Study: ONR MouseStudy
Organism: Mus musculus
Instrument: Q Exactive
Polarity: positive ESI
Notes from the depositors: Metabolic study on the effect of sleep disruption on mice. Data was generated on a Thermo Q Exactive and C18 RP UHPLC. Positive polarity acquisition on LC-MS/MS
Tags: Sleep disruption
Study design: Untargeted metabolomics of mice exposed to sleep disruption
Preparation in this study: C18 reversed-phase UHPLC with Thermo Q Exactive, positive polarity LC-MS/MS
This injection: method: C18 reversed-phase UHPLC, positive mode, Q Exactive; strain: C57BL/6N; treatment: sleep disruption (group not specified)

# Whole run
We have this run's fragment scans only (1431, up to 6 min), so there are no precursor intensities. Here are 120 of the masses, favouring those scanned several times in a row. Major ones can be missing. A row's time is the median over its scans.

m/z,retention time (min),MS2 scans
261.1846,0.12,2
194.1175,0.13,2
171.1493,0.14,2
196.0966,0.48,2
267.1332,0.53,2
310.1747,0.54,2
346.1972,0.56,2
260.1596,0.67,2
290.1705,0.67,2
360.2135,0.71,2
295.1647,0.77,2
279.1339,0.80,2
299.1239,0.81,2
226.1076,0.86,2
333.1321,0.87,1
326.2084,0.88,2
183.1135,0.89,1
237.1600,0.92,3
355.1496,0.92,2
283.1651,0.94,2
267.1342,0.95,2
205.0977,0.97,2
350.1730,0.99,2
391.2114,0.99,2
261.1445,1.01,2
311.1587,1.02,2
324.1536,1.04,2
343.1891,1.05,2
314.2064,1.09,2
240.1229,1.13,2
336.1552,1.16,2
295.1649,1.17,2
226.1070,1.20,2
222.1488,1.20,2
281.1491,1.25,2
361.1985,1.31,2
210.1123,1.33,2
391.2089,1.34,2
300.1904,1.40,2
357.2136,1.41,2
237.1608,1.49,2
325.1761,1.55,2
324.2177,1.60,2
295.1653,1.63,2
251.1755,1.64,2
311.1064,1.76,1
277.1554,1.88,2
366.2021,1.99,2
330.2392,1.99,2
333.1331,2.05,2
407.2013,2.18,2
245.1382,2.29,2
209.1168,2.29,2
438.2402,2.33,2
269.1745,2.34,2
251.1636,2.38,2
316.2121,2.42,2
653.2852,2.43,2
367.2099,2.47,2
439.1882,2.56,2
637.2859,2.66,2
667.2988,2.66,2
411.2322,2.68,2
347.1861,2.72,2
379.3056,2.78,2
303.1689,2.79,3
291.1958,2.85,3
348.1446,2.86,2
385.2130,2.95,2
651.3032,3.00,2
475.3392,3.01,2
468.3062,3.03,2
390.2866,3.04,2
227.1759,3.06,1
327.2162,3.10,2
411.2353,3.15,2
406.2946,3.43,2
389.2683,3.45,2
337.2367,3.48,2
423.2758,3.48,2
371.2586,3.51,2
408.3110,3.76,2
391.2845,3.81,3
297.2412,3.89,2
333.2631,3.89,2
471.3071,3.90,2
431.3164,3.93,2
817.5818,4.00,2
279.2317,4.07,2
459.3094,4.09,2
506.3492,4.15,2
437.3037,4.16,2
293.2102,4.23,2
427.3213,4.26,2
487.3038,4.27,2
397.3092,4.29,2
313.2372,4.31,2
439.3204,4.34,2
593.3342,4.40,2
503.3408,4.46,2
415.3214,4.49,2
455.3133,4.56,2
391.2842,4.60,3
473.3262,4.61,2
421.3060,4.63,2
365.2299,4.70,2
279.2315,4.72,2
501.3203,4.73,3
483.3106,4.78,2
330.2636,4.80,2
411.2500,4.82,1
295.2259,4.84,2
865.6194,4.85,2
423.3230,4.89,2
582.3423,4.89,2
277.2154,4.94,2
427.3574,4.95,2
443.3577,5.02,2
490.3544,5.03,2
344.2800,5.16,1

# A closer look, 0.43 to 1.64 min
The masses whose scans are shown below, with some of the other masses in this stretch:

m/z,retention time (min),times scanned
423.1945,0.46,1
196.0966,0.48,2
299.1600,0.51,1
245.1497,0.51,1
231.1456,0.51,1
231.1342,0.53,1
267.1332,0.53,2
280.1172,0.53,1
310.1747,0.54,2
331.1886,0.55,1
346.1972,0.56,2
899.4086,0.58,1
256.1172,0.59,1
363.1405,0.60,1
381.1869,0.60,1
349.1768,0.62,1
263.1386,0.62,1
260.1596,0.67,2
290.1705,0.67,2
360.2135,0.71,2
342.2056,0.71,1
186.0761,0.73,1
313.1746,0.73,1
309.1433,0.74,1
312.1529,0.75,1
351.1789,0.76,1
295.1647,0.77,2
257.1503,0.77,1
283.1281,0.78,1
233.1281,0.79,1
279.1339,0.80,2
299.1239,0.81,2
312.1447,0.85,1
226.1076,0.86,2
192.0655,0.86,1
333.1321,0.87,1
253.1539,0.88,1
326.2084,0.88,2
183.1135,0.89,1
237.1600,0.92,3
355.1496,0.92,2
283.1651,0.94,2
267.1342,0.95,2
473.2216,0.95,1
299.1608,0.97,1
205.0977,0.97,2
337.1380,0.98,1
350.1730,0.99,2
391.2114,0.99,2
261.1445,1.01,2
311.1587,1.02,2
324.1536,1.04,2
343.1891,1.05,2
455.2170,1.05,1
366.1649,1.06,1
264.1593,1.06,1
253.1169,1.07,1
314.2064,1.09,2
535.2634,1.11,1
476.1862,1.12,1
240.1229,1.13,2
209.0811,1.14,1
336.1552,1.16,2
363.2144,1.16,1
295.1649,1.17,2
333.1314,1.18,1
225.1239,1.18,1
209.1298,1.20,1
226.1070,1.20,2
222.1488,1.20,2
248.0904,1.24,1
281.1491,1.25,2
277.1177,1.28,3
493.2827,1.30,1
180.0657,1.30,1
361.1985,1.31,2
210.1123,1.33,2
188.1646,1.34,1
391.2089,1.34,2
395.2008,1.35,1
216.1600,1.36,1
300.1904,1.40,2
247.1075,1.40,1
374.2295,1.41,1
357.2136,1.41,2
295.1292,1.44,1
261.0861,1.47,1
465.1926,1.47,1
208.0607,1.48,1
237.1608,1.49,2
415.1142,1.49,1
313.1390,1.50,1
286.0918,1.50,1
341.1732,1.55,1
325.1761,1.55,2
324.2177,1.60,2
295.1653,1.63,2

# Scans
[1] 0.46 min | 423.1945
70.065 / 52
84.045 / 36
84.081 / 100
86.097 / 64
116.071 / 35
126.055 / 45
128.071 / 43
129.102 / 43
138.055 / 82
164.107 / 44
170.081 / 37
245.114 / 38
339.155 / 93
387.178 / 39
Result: Ion formula probably C17H31N2O10+. A better scan would help confirm this.
Peak formulas, by exact mass:
387.178: C17H27N2O8+ (2 H2O lost)
339.155: C16H23N2O6+
245.114: C10H17N2O5+ (C7H14O5 lost)
170.081: C8H12NO3+
164.107: C10H14NO+
138.055: C7H8NO2+
129.102: C6H13N2O+
128.071: C6H10NO2+
126.055: C6H8NO2+
116.071: C5H10NO2+
86.097: C5H12N+
84.081: C5H10N+
84.045: C4H6NO+
70.065: C4H8N+
Candidates for C17H30N2O10 [M+H]+, with the chance of each:
N-Fructosyl isoleucylglutamate, CCC(C)C(NCC1(O)OCC(O)C(O)C1O)C(=O)NC(CCC(=O)O)C(=O)O (0.09)
CC(C)CC(NCC(=O)C(O)C(O)C(O)CO)C(=O)NC(CCC(=O)O)C(=O)O (in silico) (0.06)
other (0.85)

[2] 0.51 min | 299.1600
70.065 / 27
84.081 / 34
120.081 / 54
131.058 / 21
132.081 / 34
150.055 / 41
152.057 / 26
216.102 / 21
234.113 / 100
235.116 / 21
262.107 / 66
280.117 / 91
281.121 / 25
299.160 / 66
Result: Composition C14H23N2O5+; not identified further. Another ion of the same compound would help confirm this.
Peak formulas, by exact mass:
299.160: C14H23N2O5+ (precursor)
234.113: C13H16NO3+
216.102: C13H14NO2+
150.055: C8H8NO2+ (C6H15NO3 lost)
132.081: C9H10N+ (C5H13NO5 lost)
120.081: C8H10N+ (C6H13NO5 lost)
84.081: C5H10N+
70.065: C4H8N+

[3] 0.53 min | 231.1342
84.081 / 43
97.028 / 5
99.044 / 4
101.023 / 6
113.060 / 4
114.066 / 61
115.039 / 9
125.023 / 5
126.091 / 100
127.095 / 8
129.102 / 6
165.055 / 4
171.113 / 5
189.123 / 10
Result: [M+H]+ of C10H18N2O4, probably N,N'-Diacetyl-lysine, CC(=O)NCCCCC(NC(C)=O)C(=O)O.
Peak formulas, by exact mass:
189.123: C8H17N2O3+ (C2H2O lost)
171.113: C8H15N2O2+ (C2H4O2 lost)
129.102: C6H13N2O+ (C4H6O3 lost)
126.091: C7H12NO+ (C3H7NO3 lost)
125.023: C6H5O3+
115.039: C5H7O3+ (C5H12N2O lost)
101.023: C4H5O3+ (C6H14N2O lost)
99.044: C5H7O2+ (C5H12N2O2 lost)
97.028: C5H5O2+ (C5H14N2O2 lost)
84.081: C5H10N+ (C5H9NO4 lost)
Candidates for C10H18N2O4 [M+H]+, with the chance of each:
N,N'-Diacetyl-lysine, CC(=O)NCCCCC(NC(C)=O)C(=O)O (0.74)
other (0.26)

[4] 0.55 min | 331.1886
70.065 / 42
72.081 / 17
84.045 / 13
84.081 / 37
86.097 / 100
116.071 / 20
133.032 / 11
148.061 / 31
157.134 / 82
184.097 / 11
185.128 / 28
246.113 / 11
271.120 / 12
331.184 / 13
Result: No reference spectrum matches. No formula scored well. By mass alone: 116.071 C5H10NO2+, 86.097 C5H12N+, 84.081 C5H10N+, 84.045 C4H6NO+, 72.081 C4H10N+, 70.065 C4H8N+. Possible markers: 86.097 (leucine or isoleucine immonium), 84.081 (lysine or pipecolate immonium), 70.065 (proline immonium).

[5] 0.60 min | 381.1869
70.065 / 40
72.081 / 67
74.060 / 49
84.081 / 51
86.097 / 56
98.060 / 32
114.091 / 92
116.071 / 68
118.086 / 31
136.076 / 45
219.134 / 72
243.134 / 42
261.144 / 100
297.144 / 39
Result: Likely formula C15H28N2O9 ([M+H]+, ion C15H29N2O9+).
Peak formulas, by exact mass:
297.144: C14H21N2O5+
261.144: C11H21N2O5+ (C4H8O4 lost)
243.134: C11H19N2O4+ (C4H10O5 lost)
219.134: C9H19N2O4+ (C6H10O5 lost)
136.076: C8H10NO+
118.086: C5H12NO2+
116.071: C5H10NO2+
114.091: C6H12NO+
98.060: C5H8NO+
86.097: C5H12N+
84.081: C5H10N+
74.060: C3H8NO+
72.081: C4H10N+
70.065: C4H8N+

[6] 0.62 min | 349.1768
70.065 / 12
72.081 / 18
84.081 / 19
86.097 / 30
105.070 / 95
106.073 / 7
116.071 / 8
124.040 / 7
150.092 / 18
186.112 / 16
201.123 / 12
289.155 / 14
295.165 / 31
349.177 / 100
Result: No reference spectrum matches. Tentative formulas, best first: C18H25N2O5+ 0.10. Mass differences fit C2H4O2 to 289.155. By mass alone: 116.071 C5H10NO2+, 105.070 C8H9+, 86.097 C5H12N+, 84.081 C5H10N+, 72.081 C4H10N+, 70.065 C4H8N+. Possible markers: 86.097 (leucine or isoleucine immonium), 84.081 (lysine or pipecolate immonium).

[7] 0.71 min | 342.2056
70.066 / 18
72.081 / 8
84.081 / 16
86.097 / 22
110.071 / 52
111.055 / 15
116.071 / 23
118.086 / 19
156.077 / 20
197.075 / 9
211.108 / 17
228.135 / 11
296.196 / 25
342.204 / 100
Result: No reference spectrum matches. No formula scored well. By mass alone: 118.086 C5H12NO2+, 116.071 C5H10NO2+, 111.055 C5H7N2O+, 86.097 C5H12N+, 84.081 C5H10N+, 72.081 C4H10N+, 70.066 C4H8N+. Possible markers: 86.097 (leucine or isoleucine immonium), 84.081 (lysine or pipecolate immonium), 70.066 (proline immonium).

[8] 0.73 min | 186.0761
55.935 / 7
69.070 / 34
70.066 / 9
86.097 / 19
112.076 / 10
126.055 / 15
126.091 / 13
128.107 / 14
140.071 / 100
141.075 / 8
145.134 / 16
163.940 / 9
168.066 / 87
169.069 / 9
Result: Likely formula C8H11NO4 ([M+H]+, ion C8H12NO4+).
Peak formulas, by exact mass:
168.066: C8H10NO3+ (H2O lost)
140.071: C7H10NO2+ (CH2O2 lost)
126.055: C6H8NO2+ (C2H4O2 lost)
112.076: C6H10NO+ (C2H2O3 lost)
86.097: C5H12N+ (C3O4 lost)
70.066: C4H8N+ (C4H4O4 lost)
69.070: C5H9+ (C3H3NO4 lost)

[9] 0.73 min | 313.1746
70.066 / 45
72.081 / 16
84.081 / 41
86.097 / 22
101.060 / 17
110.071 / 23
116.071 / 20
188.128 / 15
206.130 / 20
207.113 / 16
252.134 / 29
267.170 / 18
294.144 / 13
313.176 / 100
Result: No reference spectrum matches. Tentative formulas, best first: C15H25N2O5+ 0.67. The first would be C15H24N2O5 as [M+H]+. Assuming C15H25N2O5+: fragments: 267.170 C14H23N2O3+, 207.113 C11H15N2O2+, 188.128 C9H18NO3+, 116.071 C5H10NO2+, 101.060 C5H9O2+, 86.097 C5H12N+, 84.081 C5H10N+, 72.081 C4H10N+, 70.066 C4H8N+. Mass differences fit CH2O2 to 267.170.

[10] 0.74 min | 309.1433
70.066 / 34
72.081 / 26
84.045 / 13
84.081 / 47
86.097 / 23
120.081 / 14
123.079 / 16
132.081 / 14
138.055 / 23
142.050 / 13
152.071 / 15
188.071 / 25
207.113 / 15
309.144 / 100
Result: [M+H]+ of C15H20N2O5, probably O=C(O)C(Cc1c[nH]c2ccccc12)NCC(O)C(O)CO.
Peak formulas, by exact mass:
309.144: C15H21N2O5+ (precursor)
207.113: C11H15N2O2+ (C4H6O3 lost)
188.071: C11H10NO2+ (*C(Cc1c[nH]c2ccccc12)C(=O)O)
152.071: C8H10NO2+ (C7H11NO3 lost)
142.050: C6H8NO3+ (C9H13NO2 lost)
138.055: C7H8NO2+ (C8H13NO3 lost)
132.081: C9H10N+ (*Cc1c[nH]c2ccccc12)
123.079: C8H11O+ (C7H10N2O4 lost)
120.081: C8H10N+ (C7H11NO5 lost)
86.097: C5H12N+
84.081: C5H10N+
84.045: C4H6NO+
72.081: C4H10N+
70.066: C4H8N+
Candidates for C15H20N2O5 [M+H]+, with the chance of each:
O=C(O)C(Cc1c[nH]c2ccccc12)NCC(O)C(O)CO (0.70)
other (0.30)

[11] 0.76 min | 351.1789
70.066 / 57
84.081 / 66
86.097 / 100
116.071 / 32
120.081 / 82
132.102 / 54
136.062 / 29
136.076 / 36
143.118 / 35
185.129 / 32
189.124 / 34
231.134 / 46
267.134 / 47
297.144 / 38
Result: Likely formula C14H26N2O8 ([M+H]+, ion C14H27N2O8+). Class: Carboxylic acids and derivatives.
Peak formulas, by exact mass:
297.144: C14H21N2O5+ (3 H2O lost)
267.134: C13H19N2O4+
231.134: C10H19N2O4+ (C4H8O4 lost)
189.124: C8H17N2O3+ (C6H10O5 lost)
185.129: C9H17N2O2+ (C5H10O6 lost)
143.118: C7H15N2O+
136.076: C8H10NO+
136.062: C7H8N2O+•
132.102: C6H14NO2+
120.081: C8H10N+
116.071: C5H10NO2+
86.097: C5H12N+
84.081: C5H10N+
70.066: C4H8N+

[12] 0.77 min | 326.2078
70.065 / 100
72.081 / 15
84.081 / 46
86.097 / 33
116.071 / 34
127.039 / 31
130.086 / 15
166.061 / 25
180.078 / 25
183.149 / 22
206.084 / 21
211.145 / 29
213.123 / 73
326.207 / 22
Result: Likely formula C16H27N3O4 ([M+H]+, ion C16H28N3O4+).
Peak formulas, by exact mass:
326.207: C16H28N3O4+ (precursor)
213.123: C10H17N2O3+ (C6H11NO lost)
211.145: C11H19N2O2+ (C5H9NO2 lost)
183.149: C10H19N2O+ (C6H9NO3 lost)
180.078: C8H10N3O2+ (C8H18O2 lost)
166.061: C7H8N3O2+ (C9H20O2 lost)
130.086: C6H12NO2+ (C10H16N2O2 lost)
127.039: C6H7O3+ (C10H21N3O lost)
116.071: C5H10NO2+
86.097: C5H12N+
84.081: C5H10N+
72.081: C4H10N+
70.065: C4H8N+
Candidates for C16H27N3O4 [M+H]+, with the chance of each:
Ile-Pro-Pro, CCC(C)C(N)C(=O)N1CCCC1C(=O)N1CCCC1C(=O)O (0.15)
Leu-Pro-Pro, CC(C)CC(N)C(=O)N1CCCC1C(=O)N1CCCC1C(=O)O (0.14)
other (0.71)

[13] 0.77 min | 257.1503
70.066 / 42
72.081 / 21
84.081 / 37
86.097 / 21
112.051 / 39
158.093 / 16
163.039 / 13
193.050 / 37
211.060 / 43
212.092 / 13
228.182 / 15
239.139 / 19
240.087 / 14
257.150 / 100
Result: Ion formula probably C12H21N2O4+.
Peak formulas, by exact mass:
257.150: C12H21N2O4+ (precursor)
239.139: C12H19N2O3+ (H2O lost)
212.092: C10H14NO4+ (C2H7N lost)
86.097: C5H12N+ (C7H9NO4 lost)
84.081: C5H10N+ (C7H11NO4 lost)
72.081: C4H10N+ (C8H11NO4 lost)
70.066: C4H8N+ (C8H13NO4 lost)

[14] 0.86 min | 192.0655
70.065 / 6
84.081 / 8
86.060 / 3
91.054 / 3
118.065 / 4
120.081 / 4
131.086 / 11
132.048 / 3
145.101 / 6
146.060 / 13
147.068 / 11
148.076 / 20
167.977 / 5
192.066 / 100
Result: Composition C10H10NO3+; not identified further.
Peak formulas, by exact mass:
192.066: C10H10NO3+ (precursor)
148.076: C9H10NO+ (CO2 lost)
147.068: C9H9NO+•
146.060: C9H8NO+ (CH2O2 lost)
120.081: C8H10N+ (C2O3 lost)
118.065: C8H8N+ (C2H2O3 lost)
91.054: C7H7+ (C3H3NO3 lost)

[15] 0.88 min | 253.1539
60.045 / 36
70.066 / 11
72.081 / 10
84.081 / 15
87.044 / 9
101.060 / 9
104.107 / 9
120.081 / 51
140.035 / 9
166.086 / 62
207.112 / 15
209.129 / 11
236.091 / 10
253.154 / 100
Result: Likely formula C11H22N2O3 ([M+Na]+, ion C11H22N2NaO3+).
Peak formulas, by exact mass:
253.154: C11H22N2NaO3+ (precursor)
207.112: C9H16N2NaO2+ (C2H6O lost)
166.086: C9H12NO2+
120.081: C8H10N+
104.107: C5H14NO+ (C6H8NNaO2 lost)
101.060: C5H9O2+ (C6H13N2NaO lost)
87.044: C4H7O2+ (C7H15N2NaO lost)
84.081: C5H10N+ (C6H12NNaO3 lost)
72.081: C4H10N+ (C7H12NNaO3 lost)
70.066: C4H8N+ (C7H14NNaO3 lost)
60.045: C2H6NO+ (C9H16NNaO2 lost)
Candidates for C11H22N2O3 [M+Na]+, with the chance of each:
ValylIsoleucine, CCC(C)C(NC(=O)C(N)C(C)C)C(=O)O (0.04)
Valylleucine, CC(C)CC(NC(=O)C(N)C(C)C)C(=O)O (0.04)
H-Ile-Val-OH, CCC(C)C(N)C(=O)NC(C(=O)O)C(C)C (0.03)
Leucylvaline, CC(C)CC(N)C(=O)NC(C(=O)O)C(C)C (0.03)
other (0.86)

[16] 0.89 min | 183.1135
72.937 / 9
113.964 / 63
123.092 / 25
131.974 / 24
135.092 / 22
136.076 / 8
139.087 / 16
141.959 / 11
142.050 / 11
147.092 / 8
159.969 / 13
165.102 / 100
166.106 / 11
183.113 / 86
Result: Composition C9H15N2O2+; not identified further. A better scan would help confirm this.
Peak formulas, by exact mass:
183.113: C9H15N2O2+ (precursor)
165.102: C9H13N2O+ (H2O lost)
147.092: C9H11N2+ (2 H2O lost)
139.087: C7H11N2O+ (C2H4O lost)
136.076: C8H10NO+ (CH5NO lost)
135.092: C8H11N2+ (CH4O2 lost)
123.092: C7H11N2+ (C2H4O2 lost)

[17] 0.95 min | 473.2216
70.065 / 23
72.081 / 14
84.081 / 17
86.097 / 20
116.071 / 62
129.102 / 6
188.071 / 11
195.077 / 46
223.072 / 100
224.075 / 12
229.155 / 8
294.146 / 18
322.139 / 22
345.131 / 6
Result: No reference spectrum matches. No formula scored well. By mass alone: 116.071 C5H10NO2+, 86.097 C5H12N+, 84.081 C5H10N+, 72.081 C4H10N+, 70.065 C4H8N+. Possible markers: 84.081 (lysine or pipecolate immonium), 70.065 (proline immonium).

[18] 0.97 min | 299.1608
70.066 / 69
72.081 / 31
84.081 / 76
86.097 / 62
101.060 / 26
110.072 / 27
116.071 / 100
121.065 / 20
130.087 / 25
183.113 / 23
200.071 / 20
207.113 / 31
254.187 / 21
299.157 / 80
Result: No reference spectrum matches. Tentative formulas, best first: C14H23N2O5+ 0.88. The first would be C14H22N2O5 as [M+H]+. Assuming C14H23N2O5+: peaks explained: 207.113 C11H15N2O2+, 200.071 C12H10NO2+, 183.113 C9H15N2O2+, 130.087 C6H12NO2+, 121.065 C8H9O+, 116.071 C5H10NO2+, 101.060 C5H9O2+, 86.097 C5H12N+, 84.081 C5H10N+, 72.081 C4H10N+, 70.066 C4H8N+.

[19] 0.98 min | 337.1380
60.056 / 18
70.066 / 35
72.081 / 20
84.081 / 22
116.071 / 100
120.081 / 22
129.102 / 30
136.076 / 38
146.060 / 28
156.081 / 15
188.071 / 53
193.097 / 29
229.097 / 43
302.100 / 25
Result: Likely formula C16H20N2O6 ([M+H]+, ion C16H21N2O6+).
Peak formulas, by exact mass:
302.100: C16H16NO5+ (H2O + NH3 lost)
229.097: C13H13N2O2+ (C3H8O4 lost)
193.097: C10H13N2O2+ (C6H8O4 lost)
188.071: C11H10NO2+ (C5H11NO4 lost)
156.081: C11H10N+ (C5H11NO6 lost)
146.060: C9H8NO+ (C7H13NO5 lost)
136.076: C8H10NO+
129.102: C6H13N2O+
120.081: C8H10N+
116.071: C5H10NO2+
84.081: C5H10N+
72.081: C4H10N+
70.066: C4H8N+

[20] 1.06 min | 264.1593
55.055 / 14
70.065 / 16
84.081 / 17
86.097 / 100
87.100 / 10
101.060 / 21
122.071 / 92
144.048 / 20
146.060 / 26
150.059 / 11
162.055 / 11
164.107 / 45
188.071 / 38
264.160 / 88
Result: Composition C15H22NO3+; not identified further.
Peak formulas, by exact mass:
264.160: C15H22NO3+ (precursor)
164.107: C10H14NO+ (C5H8O2 lost)
162.055: C9H8NO2+ (C6H14O lost)
146.060: C9H8NO+ (C6H14O2 lost)
101.060: C5H9O2+ (C10H13NO lost)
86.097: C5H12N+ (C10H10O3 lost)
84.081: C5H10N+ (C10H12O3 lost)
70.065: C4H8N+ (C11H14O3 lost)
55.055: C4H7+

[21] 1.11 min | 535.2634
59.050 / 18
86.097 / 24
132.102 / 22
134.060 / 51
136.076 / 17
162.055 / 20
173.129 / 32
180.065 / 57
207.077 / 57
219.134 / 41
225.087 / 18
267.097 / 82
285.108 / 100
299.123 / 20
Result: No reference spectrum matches. No formula scored well. By mass alone: 86.097 C5H12N+, 59.050 C3H7O+. Possible markers: 86.097 (leucine or isoleucine immonium).

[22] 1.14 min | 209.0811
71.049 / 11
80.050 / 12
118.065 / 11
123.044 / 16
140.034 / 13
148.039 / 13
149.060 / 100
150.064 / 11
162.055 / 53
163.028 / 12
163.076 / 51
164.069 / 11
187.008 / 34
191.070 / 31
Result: Composition C11H13O4+; not identified further.
Peak formulas, by exact mass:
191.070: C11H11O3+ (H2O lost)
163.076: C10H11O2+ (CH2O2 lost)
149.060: C9H9O2+ (C2H4O2 lost)
123.044: C7H7O2+ (C4H6O2 lost)
71.049: C4H7O+ (C7H6O3 lost)
Candidates for C11H12O4 [M+H]+, with the chance of each:
5-(3,4-Dihydroxybenzyl)-4,5-dihydrofuran-2(3H)-one, O=C1CCC(Cc2ccc(O)c(O)c2)O1 (0.24)
5-(3',5'-dihydroxyphenyl)-gamma-valerolactone, O=C1CCC(Cc2cc(O)cc(O)c2)O1 (0.08)
other (0.68)

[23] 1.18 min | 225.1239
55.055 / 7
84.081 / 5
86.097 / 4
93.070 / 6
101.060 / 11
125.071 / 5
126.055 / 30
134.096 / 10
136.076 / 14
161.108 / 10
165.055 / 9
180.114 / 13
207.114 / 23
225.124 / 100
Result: Ion formula probably C11H17N2O3+.
Peak formulas, by exact mass:
225.124: C11H17N2O3+ (precursor)
207.114: C11H15N2O2+ (H2O lost)
165.055: C9H9O3+ (C2H8N2 lost)
161.108: C10H13N2+ (CH2O2 + H2O lost)
136.076: C8H10NO+ (C3H7NO2 lost)
134.096: C9H12N+ (C2H5NO3 lost)
126.055: C6H8NO2+ (C5H9NO lost)
125.071: C6H9N2O+ (C5H8O2 lost)
101.060: C5H9O2+ (C6H8N2O lost)
93.070: C7H9+ (C4H8N2O3 lost)
86.097: C5H12N+ (C6H5NO3 lost)
84.081: C5H10N+ (C6H7NO3 lost)
55.055: C4H7+ (C7H10N2O3 lost)

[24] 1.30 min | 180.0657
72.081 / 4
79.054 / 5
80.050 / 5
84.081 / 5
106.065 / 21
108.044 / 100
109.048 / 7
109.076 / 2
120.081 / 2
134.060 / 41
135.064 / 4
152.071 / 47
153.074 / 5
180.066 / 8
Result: Composition C9H10NO3+; not identified further.
Peak formulas, by exact mass:
180.066: C9H10NO3+ (precursor)
152.071: C8H10NO2+ (CO lost)
134.060: C8H8NO+ (CH2O2 lost)
108.044: C6H6NO+ (C3H4O2 lost)
106.065: C7H8N+ (C2H2O3 lost)
80.050: C5H6N+ (C4H4O3 lost)
79.054: C6H7+ (C3H3NO3 lost)
Candidates, with the chance of each:
2-[2-formyl-5-(hydroxymethyl)pyrrol-1-yl]propanoic acid, CC(C(=O)O)n1c(C=O)ccc1CO as [M+H-H2O]+ (in silico) (0.12)
CC1C(=O)OCc2ccc(C=O)n21 as [M+H]+ (0.08)
other (0.80)

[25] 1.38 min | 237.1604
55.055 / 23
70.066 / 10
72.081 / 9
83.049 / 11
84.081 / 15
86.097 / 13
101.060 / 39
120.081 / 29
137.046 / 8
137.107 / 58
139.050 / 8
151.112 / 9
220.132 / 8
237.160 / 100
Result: Ion formula probably C13H21N2O2+.
Peak formulas, by exact mass:
237.160: C13H21N2O2+ (precursor)
220.132: C13H18NO2+ (NH3 lost)
151.112: C10H15O+ (C3H6N2O lost)
139.050: C6H7N2O2+ (C7H14 lost)
137.107: C8H13N2+ (C5H8O2 lost)
137.046: C7H7NO2+•
120.081: C8H10N+ (C5H11NO2 lost)
101.060: C5H9O2+ (C8H12N2 lost)
86.097: C5H12N+ (C8H9NO2 lost)
84.081: C5H10N+ (C8H11NO2 lost)
83.049: C5H7O+ (C8H14N2O lost)
72.081: C4H10N+ (C9H11NO2 lost)
70.066: C4H8N+ (C9H13NO2 lost)
55.055: C4H7+ (C9H14N2O2 lost)

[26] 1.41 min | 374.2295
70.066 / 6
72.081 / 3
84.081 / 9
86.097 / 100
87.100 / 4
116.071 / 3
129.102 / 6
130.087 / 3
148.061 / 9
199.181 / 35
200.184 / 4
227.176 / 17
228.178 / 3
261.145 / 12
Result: Tentatively Ile-Ile-Glu, CCC(C)C(N)C(=O)NC(C(=O)NC(CCC(=O)O)C(=O)O)C(C)CC or a related isomer (C17H31N3O6, [M+H]+).
Peak formulas, by exact mass:
261.145: C11H21N2O5+ (C6H11NO lost)
227.176: C12H23N2O2+ (C5H9NO4 lost)
199.181: C11H23N2O+ (C6H9NO5 lost)
148.061: C5H10NO4+
129.102: C6H13N2O+
86.097: C5H12N+
84.081: C5H10N+
70.066: C4H8N+
Candidates for C17H31N3O6 [M+H]+, with the chance of each:
Ile-Ile-Glu, CCC(C)C(N)C(=O)NC(C(=O)NC(CCC(=O)O)C(=O)O)C(C)CC (0.17)
Leu-Leu-Glu, CC(C)CC(N)C(=O)NC(CC(C)C)C(=O)NC(CCC(=O)O)C(=O)O (0.10)
Ile-Leu-Glu, CCC(C)C(N)C(=O)NC(CC(C)C)C(=O)NC(CCC(=O)O)C(=O)O (0.07)
Leu-Ile-Glu, CCC(C)C(NC(=O)C(N)CC(C)C)C(=O)NC(CCC(=O)O)C(=O)O (0.05)
other (0.61)

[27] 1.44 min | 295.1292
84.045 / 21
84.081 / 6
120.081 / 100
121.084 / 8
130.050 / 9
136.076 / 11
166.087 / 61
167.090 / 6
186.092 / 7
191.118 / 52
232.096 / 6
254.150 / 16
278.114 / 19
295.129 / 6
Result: Formula C14H18N2O5, ion [M+H]+. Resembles Glutamylphenylalanine (NC(CCC(=O)NC(Cc1ccccc1)C(=O)O)C(=O)O) but not peak for peak; possibly an isomer.
Peak formulas, by exact mass:
295.129: C14H19N2O5+ (precursor)
232.096: C13H14NO3+ (CH5NO2 lost)
186.092: C12H12NO+ (C2H7NO4 lost)
166.087: C9H12NO2+ (C5H7NO3 lost)
130.050: C5H8NO3+ (C9H11NO2 lost)
120.081: C8H10N+ (C6H9NO5 lost)
84.045: C4H6NO+

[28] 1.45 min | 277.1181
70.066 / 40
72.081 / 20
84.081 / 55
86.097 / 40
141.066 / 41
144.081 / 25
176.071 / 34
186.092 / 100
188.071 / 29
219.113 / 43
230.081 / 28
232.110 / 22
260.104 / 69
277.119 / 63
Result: Likely formula C14H16N2O4 ([M+H]+, ion C14H17N2O4+). A better scan would help confirm this.
Peak formulas, by exact mass:
277.119: C14H17N2O4+ (precursor)
230.081: C13H12NO3+ (CH5NO lost)
219.113: C12H15N2O2+ (C2H2O2 lost)
188.071: C11H10NO2+ (C3H7NO2 lost)
186.092: C12H12NO+ (C2H5NO3 lost)
176.071: C10H10NO2+ (C4H7NO2 lost)
144.081: C10H10N+ (C4H7NO4 lost)
141.066: C6H9N2O2+ (C8H8O2 lost)
86.097: C5H12N+ (C9H5NO4 lost)
84.081: C5H10N+ (C9H7NO4 lost)
72.081: C4H10N+
70.066: C4H8N+

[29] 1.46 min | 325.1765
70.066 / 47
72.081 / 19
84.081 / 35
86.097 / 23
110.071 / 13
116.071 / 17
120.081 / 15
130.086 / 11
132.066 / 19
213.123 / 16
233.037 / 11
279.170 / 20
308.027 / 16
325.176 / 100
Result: Ion formula probably C16H25N2O5+. This spectrum alone may not be enough to confirm it.
Peak formulas, by exact mass:
325.176: C16H25N2O5+ (precursor)
279.170: C15H23N2O3+ (CH2O2 lost)
213.123: C10H17N2O3+ (C6H8O2 lost)
132.066: C5H10NO3+ (C11H15NO2 lost)
130.086: C6H12NO2+ (C10H13NO3 lost)
120.081: C8H10N+
116.071: C5H10NO2+
86.097: C5H12N+
84.081: C5H10N+
72.081: C4H10N+
70.066: C4H8N+

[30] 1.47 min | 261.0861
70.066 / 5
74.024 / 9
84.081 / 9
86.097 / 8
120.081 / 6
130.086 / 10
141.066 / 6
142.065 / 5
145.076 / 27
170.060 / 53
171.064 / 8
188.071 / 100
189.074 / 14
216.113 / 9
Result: [M+H]+ of C13H12N2O4; best candidate, uncertain: O=C(O)C1Cc2c([nH]c3ccccc23)C(C(=O)O)N1.
Peak formulas, by exact mass:
188.071: C11H10NO2+ (C2H3NO2 lost)
170.060: C11H8NO+ (C2H5NO3 lost)
145.076: C9H9N2+ (C4H4O4 lost)
142.065: C10H8N+ (C3H5NO4 lost)
141.066: C6H9N2O2+ (C7H4O2 lost)
120.081: C8H10N+ (C5H3NO4 lost)
74.024: C2H4NO2+ (C11H9NO2 lost)
70.066: C4H8N+ (C9H5NO4 lost)
Candidates for C13H12N2O4 [M+H]+, with the chance of each:
O=C(O)C1Cc2c([nH]c3ccccc23)C(C(=O)O)N1 (0.69)
other (0.31)

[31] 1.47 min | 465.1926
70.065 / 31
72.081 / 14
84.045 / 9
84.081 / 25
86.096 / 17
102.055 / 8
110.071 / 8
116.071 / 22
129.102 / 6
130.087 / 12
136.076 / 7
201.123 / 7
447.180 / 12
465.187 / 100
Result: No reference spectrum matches. Tentative formulas, best first: C28H25N4O3+ 0.30. By mass alone: 130.087 C6H12NO2+, 116.071 C5H10NO2+, 102.055 C4H8NO2+, 86.096 C5H12N+, 84.081 C5H10N+, 84.045 C4H6NO+, 72.081 C4H10N+, 70.065 C4H8N+. Possible markers: 86.096 (leucine or isoleucine immonium), 84.081 (lysine or pipecolate immonium), 84.045 (glutamate or glutamine fragment).

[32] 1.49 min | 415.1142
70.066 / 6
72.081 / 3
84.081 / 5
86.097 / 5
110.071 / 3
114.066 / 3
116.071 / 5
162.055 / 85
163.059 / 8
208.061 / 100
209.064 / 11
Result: Composition C20H19N2O8+; not identified further.
Peak formulas, by exact mass:
208.061: C10H10NO4+
162.055: C9H8NO2+
116.071: C5H10NO2+
84.081: C5H10N+
70.066: C4H8N+

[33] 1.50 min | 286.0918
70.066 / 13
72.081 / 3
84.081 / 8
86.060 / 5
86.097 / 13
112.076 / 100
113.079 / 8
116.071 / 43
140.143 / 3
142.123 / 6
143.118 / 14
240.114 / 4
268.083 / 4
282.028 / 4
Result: C12H16NO7+ fits the precursor's mass; [M+H]+ of C12H15NO7. Structure not assigned.
Peak formulas, by exact mass:
116.071: C5H10NO2+ (C7H6O5 lost)
112.076: C6H10NO+ (C6H6O6 lost)
86.097: C5H12N+ (C7H4O7 lost)
86.060: C4H8NO+
84.081: C5H10N+
70.066: C4H8N+

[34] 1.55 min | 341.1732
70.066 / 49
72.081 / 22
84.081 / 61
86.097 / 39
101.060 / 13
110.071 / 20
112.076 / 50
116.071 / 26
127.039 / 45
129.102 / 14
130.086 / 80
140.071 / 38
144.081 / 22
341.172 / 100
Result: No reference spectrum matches. Tentative formulas, best first: C16H26ClN4O2+ 0.14. By mass alone: 144.081 C10H10N+, 116.071 C5H10NO2+, 86.097 C5H12N+, 84.081 C5H10N+, 72.081 C4H10N+, 70.066 C4H8N+. Possible markers: 86.097 (leucine or isoleucine immonium), 84.081 (lysine or pipecolate immonium), 70.066 (proline immonium).

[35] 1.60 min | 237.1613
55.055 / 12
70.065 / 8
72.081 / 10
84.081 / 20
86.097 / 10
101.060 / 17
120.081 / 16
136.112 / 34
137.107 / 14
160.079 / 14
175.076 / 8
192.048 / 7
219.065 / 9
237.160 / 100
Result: Ion formula probably C13H21N2O2+. A better scan would help confirm this.
Peak formulas, by exact mass:
237.160: C13H21N2O2+ (precursor)
137.107: C8H13N2+ (C5H8O2 lost)
136.112: C9H14N+ (C4H7NO2 lost)
120.081: C8H10N+ (C5H11NO2 lost)
101.060: C5H9O2+ (C8H12N2 lost)
86.097: C5H12N+ (C8H9NO2 lost)
84.081: C5H10N+ (C8H11NO2 lost)
72.081: C4H10N+ (C9H11NO2 lost)
70.065: C4H8N+ (C9H13NO2 lost)
55.055: C4H7+ (C9H14N2O2 lost)

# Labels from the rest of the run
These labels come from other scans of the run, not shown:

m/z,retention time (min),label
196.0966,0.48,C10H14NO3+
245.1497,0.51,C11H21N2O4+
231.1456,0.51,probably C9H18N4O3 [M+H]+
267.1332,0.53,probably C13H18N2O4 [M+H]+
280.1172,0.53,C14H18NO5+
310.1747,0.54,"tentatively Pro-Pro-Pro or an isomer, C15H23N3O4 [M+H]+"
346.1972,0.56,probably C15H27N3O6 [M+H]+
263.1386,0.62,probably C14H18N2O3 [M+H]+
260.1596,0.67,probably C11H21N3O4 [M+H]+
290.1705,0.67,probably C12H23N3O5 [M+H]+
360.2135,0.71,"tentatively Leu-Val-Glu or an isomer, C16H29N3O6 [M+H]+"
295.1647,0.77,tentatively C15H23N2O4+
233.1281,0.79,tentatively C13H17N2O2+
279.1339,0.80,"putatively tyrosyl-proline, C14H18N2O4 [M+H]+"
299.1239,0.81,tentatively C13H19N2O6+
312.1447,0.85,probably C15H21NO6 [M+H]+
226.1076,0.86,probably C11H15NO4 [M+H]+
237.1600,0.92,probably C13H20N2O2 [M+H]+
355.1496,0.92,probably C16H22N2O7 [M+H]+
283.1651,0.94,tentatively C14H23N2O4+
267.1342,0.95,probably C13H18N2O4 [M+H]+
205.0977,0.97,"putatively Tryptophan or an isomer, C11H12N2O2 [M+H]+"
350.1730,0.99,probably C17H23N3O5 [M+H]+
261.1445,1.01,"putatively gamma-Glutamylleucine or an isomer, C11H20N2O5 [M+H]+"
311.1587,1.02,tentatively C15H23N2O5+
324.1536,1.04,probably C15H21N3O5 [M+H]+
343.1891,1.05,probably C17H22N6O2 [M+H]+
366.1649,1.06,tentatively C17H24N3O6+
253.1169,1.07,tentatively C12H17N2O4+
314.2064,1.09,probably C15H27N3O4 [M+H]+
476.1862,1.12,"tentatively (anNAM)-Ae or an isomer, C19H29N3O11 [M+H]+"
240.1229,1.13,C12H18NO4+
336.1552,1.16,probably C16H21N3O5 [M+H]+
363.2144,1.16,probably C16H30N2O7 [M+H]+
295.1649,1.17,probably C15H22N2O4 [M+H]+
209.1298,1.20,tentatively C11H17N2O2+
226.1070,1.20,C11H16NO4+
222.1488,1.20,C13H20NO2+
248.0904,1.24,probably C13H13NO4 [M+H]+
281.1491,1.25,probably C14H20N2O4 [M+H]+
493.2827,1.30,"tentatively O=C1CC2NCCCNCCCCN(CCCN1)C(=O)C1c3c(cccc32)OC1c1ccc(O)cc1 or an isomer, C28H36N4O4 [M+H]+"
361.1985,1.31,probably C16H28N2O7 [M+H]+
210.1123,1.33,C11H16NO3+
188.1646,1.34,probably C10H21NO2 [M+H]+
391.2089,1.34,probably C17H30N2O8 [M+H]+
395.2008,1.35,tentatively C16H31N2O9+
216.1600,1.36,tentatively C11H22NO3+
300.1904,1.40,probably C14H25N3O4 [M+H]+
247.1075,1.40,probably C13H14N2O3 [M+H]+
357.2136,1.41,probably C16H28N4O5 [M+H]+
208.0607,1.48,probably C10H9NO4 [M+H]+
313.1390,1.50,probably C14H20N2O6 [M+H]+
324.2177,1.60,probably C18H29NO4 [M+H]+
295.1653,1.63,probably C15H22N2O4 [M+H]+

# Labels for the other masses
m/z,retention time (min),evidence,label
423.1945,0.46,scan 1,tentatively C17H31N2O10+
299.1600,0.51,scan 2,probably C14H23N2O5+
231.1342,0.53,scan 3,"likely N,N'-Diacetyl-lysine, C10H18N2O4 [M+H]+"
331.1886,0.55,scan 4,unknown
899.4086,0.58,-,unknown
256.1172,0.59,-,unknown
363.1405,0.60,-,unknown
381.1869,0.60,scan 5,probably C15H28N2O9 [M+H]+
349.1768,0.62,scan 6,unknown
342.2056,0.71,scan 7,unknown
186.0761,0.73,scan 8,probably C8H11NO4 [M+H]+
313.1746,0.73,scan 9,unknown
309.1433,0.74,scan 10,"likely O=C(O)C(Cc1c[nH]c2ccccc12)NCC(O)C(O)CO, C15H20N2O5 [M+H]+"
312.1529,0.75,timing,probably [M+Na]+ of the molecule that gives 290.1705 (C12H23N3O5)
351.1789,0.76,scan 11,probably C14H26N2O8 [M+H]+
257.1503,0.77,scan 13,tentatively C12H21N2O4+
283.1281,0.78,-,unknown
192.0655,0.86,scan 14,C10H10NO3+
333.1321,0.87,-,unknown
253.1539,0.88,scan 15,probably C11H22N2O3 [M+Na]+
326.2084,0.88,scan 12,probably C16H27N3O4 [M+H]+
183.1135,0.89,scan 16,probably C9H15N2O2+
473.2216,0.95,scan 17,unknown
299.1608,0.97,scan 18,unknown
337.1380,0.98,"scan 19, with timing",probably [M+H-H2O]+ of the molecule that gives 355.1496 (C16H22N2O7)
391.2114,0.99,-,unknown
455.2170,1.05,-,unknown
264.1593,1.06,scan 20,C15H22NO3+
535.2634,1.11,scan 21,unknown
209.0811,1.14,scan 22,C11H13O4+
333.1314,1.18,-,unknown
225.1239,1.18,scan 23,tentatively C11H17N2O3+
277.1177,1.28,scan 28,probably C14H16N2O4 [M+H]+
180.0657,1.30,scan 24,C9H10NO3+
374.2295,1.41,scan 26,"tentatively Ile-Ile-Glu or an isomer, C17H31N3O6 [M+H]+"
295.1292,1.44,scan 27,"tentatively Glutamylphenylalanine or an isomer, C14H18N2O5 [M+H]+"
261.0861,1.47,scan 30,"tentatively O=C(O)C1Cc2c([nH]c3ccccc23)C(C(=O)O)N1, C13H12N2O4 [M+H]+"
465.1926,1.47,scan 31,unknown
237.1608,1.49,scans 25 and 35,tentatively C13H21N2O2+
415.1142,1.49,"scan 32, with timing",probably [2M+H]+ of the molecule that gives 208.0607 (C10H9NO4)
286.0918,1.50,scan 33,probably C12H15NO7 [M+H]+
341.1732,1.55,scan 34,unknown
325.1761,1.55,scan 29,tentatively C16H25N2O5+

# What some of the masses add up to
- At 0.67 min, 2 masses probably come from one molecule, C12H23N3O5: 290.1705 [M+H]+ and 312.1529 [M+Na]+.
- At 0.92 min, 2 masses probably come from one molecule, C16H22N2O7: 355.1496 [M+H]+ and 337.1380 [M+H-H2O]+.
- At 1.48 min, 2 masses probably come from one molecule, C10H9NO4: 208.0607 [M+H]+ and 415.1142 [2M+H]+.